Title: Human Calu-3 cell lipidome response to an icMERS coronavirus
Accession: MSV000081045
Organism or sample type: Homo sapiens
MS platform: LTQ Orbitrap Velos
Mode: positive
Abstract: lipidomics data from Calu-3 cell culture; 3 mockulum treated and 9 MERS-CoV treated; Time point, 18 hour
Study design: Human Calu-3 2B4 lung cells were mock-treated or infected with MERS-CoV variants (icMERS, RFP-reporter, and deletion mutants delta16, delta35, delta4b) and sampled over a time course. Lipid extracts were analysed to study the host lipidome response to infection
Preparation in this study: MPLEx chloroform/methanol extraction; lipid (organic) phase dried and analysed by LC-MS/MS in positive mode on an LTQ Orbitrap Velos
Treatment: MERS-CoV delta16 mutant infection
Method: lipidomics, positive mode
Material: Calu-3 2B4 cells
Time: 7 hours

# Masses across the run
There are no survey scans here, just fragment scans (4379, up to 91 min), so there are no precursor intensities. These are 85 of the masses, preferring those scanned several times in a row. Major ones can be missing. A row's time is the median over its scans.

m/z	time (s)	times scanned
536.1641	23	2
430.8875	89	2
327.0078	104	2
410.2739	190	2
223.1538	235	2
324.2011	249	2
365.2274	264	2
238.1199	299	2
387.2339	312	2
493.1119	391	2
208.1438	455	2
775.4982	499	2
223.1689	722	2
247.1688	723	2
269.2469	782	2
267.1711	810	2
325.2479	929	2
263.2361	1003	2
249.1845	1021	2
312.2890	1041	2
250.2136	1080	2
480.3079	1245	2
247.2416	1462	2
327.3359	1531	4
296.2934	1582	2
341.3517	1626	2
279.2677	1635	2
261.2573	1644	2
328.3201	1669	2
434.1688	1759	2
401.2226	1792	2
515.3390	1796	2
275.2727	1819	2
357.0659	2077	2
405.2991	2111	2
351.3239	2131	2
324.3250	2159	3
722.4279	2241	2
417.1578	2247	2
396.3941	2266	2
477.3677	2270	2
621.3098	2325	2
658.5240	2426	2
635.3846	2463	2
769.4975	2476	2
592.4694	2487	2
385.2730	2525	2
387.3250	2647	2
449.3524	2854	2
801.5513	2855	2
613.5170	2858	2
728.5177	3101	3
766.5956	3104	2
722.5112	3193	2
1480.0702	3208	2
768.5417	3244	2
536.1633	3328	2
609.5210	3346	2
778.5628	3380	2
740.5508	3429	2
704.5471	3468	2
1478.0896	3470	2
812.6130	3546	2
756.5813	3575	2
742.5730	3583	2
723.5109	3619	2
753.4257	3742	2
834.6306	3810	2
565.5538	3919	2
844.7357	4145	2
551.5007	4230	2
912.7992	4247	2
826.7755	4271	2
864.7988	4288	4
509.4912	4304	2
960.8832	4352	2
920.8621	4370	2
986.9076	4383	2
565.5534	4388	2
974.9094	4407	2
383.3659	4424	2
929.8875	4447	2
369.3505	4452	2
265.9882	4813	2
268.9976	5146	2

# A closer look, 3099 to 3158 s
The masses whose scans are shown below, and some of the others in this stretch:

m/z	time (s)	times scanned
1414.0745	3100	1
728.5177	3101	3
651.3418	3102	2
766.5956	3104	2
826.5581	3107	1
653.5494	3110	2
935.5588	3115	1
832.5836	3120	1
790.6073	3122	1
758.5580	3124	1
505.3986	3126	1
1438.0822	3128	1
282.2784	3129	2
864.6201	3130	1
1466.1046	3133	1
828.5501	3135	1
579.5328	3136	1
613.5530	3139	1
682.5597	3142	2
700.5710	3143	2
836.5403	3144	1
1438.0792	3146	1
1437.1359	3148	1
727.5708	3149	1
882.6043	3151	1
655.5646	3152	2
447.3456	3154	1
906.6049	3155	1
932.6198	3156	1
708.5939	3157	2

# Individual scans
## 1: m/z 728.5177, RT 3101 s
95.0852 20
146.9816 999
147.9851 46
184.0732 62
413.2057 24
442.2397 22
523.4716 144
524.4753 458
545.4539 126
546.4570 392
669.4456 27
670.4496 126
Likely formula C38H76NO8P ([M+Na]+, ion C38H76NNaO8P+). Likely class: Glycerophospholipids. This scan alone may not settle the call.
Assigned peaks: 146.9816 C2H5NaO4P+ | 523.4716 C33H63O4+

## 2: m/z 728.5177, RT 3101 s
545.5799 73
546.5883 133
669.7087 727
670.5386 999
Ion formula C38H76NNaO8P+; adduct and structure open. This scan alone may not settle the call.

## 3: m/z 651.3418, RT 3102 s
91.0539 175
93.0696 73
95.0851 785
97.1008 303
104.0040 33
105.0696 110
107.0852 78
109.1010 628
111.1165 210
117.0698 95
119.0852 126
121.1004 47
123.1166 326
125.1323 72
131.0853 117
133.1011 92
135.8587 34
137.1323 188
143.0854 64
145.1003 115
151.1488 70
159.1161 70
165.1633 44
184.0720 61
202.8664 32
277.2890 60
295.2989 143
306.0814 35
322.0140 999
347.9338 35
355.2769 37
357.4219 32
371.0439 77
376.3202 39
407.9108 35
Fragments with one fitting formula: 159.1161 C12H15+, 143.0854 C11H11+, 137.1323 C10H17+, 133.1011 C10H13+, 131.0853 C10H11+, 125.1323 C9H17+, 123.1166 C9H15+, 119.0852 C9H11+, 117.0698 C9H9+, 111.1165 C8H15+, 109.1010 C8H13+, 107.0852 C8H11+, 105.0696 C8H9+, 97.1008 C7H13+, 95.0851 C7H11+, 93.0696 C7H9+, 91.0539 C7H7+. Possible markers: 91.0539 (benzyl or tropylium). Formula candidates: C40H47N2O6+, score 0.09. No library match.

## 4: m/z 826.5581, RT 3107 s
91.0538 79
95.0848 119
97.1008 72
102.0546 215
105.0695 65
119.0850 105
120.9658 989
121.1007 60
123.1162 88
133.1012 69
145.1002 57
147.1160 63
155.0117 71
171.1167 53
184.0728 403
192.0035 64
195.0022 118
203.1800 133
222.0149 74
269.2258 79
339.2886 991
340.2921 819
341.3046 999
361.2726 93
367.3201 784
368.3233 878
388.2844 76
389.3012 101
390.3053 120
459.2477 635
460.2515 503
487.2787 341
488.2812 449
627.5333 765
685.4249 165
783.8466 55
Ion formula probably C45H81NO10P+. This scan alone may not settle the call.

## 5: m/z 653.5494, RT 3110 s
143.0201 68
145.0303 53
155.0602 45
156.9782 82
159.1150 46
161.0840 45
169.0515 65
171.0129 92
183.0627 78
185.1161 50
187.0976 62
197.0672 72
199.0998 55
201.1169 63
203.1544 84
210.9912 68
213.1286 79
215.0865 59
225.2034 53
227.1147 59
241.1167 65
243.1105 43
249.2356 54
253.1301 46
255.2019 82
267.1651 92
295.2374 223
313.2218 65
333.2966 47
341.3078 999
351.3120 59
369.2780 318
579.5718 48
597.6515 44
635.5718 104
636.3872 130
Ion formula C43H73O4+; adduct and structure open. This scan alone may not settle the call.

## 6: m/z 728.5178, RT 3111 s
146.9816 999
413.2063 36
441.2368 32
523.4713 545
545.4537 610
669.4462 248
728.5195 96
Likely formula C38H76NO8P ([M+Na]+, ion C38H76NNaO8P+). Likely class: Glycerophospholipids.
Assigned peaks: 146.9816 C2H5NaO4P+ | 523.4713 C33H63O4+ | 669.4462 C35H67NaO8P+ loss of C3H9N | 728.5195 C38H76NNaO8P+ (precursor)

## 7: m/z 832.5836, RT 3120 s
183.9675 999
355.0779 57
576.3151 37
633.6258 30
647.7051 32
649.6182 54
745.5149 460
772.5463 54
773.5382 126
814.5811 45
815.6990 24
Ion formula probably C48H83NO8P+. This scan alone may not settle the call. Some main peaks are unassigned, so the spectrum may be mixed.

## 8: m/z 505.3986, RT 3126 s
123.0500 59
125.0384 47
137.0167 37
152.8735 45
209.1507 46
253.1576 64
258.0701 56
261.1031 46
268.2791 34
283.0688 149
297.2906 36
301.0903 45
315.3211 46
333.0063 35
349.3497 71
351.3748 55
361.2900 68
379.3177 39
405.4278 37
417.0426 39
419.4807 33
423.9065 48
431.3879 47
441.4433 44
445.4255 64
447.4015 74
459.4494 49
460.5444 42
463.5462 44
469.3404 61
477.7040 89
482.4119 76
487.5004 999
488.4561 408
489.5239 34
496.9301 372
Ion formula probably C30H53N2O4+. This scan alone may not settle the call.

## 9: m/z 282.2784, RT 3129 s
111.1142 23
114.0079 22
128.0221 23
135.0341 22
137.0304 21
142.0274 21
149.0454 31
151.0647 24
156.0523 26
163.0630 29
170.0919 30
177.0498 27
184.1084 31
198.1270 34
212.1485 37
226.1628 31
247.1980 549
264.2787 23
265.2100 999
Ion formula probably C18H36NO+. Some main peaks are unassigned, so the spectrum may be mixed.

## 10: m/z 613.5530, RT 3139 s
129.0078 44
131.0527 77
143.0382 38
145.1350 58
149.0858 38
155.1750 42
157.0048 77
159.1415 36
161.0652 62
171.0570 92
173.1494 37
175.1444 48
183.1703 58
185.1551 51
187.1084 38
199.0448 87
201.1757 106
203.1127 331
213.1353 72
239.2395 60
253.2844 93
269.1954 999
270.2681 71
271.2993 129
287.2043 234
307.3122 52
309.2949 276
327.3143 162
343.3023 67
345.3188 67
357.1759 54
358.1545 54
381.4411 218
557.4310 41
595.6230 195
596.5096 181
Ion formula probably C41H73O3+. This scan alone may not settle the call. Some main peaks are unassigned, so the spectrum may be mixed.

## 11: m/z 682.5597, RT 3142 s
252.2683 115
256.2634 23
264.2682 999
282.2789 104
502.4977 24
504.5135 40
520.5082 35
Likely the lipid HexCer 34:1;O2 (C40H77NO8, [M+H-H2O]+).
Assigned peaks: 252.2683 C17H34N+ | 264.2682 C18H34N+ | 282.2789 C18H36NO+ | 504.5135 C34H66NO+

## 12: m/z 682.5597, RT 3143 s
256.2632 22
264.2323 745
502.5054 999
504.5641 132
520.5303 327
Reads as inorganic or metal-containing ion.

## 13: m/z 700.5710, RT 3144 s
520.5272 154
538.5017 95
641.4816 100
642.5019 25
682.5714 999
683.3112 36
Ion formula probably C40H78NO8+. Some main peaks are unassigned, so the spectrum may be mixed.

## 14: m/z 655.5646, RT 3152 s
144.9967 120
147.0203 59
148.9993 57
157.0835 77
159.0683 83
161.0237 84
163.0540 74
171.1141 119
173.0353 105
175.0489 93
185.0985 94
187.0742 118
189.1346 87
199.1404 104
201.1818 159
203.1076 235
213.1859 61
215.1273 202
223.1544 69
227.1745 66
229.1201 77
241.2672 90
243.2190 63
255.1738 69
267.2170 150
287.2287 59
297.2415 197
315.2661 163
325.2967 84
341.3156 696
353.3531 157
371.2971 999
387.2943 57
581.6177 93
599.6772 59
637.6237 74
Ion formula C43H75O4+; adduct and structure open. This scan alone may not settle the call.

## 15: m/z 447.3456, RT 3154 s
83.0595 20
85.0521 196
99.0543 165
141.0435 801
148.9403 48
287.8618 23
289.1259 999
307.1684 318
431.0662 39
Ion formula probably C28H47O4+. This scan alone may not settle the call. Some main peaks are unassigned, so the spectrum may be mixed.

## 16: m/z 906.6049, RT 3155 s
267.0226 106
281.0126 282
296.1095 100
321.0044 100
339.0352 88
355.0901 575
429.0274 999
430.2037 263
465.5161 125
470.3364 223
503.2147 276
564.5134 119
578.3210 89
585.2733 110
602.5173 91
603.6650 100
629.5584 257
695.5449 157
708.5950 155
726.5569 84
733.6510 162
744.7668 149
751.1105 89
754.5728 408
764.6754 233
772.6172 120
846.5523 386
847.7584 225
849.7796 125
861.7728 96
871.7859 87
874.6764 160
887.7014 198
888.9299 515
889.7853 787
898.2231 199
Ion formula probably C47H89NO13P+.

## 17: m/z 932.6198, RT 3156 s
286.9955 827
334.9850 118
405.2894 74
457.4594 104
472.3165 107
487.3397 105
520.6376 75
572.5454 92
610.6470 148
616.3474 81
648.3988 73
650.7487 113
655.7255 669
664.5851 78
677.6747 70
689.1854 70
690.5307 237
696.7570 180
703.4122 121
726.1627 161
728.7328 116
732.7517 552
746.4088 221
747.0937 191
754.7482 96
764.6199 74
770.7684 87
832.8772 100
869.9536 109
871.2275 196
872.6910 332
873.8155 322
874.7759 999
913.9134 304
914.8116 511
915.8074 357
Ion formula probably C49H91NO13P+. Some main peaks are unassigned, so the spectrum may be mixed.

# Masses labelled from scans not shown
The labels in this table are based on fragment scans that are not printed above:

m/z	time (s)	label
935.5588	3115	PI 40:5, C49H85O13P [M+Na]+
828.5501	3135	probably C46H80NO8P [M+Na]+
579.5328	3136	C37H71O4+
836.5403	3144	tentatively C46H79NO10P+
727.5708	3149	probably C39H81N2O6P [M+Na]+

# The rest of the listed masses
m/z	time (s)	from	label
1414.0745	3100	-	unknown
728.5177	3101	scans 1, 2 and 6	probably C38H76NO8P [M+Na]+
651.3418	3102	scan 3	unknown
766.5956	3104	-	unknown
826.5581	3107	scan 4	tentatively C45H81NO10P+
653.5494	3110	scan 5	probably C43H73O4+
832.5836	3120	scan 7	tentatively C48H83NO8P+ (the spectrum may be mixed)
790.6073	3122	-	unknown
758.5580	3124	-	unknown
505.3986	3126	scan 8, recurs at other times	tentatively C30H53N2O4+ (perhaps background, or a peak's tail)
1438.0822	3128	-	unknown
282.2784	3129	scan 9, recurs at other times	tentatively C18H36NO+ (the spectrum may be mixed) (perhaps background, or a peak's tail)
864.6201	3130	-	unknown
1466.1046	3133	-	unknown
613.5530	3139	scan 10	tentatively C41H73O3+ (the spectrum may be mixed)
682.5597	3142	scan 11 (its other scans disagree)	likely HexCer 34:1;O2, C40H77NO8 [M+H-H2O]+
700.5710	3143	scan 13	tentatively C40H78NO8+ (the spectrum may be mixed)
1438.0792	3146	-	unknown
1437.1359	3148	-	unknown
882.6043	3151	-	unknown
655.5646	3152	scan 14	probably C43H75O4+
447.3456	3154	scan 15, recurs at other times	tentatively C28H47O4+ (the spectrum may be mixed) (perhaps background, or a peak's tail)
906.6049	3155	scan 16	tentatively C47H89NO13P+
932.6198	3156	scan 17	tentatively C49H91NO13P+ (the spectrum may be mixed)
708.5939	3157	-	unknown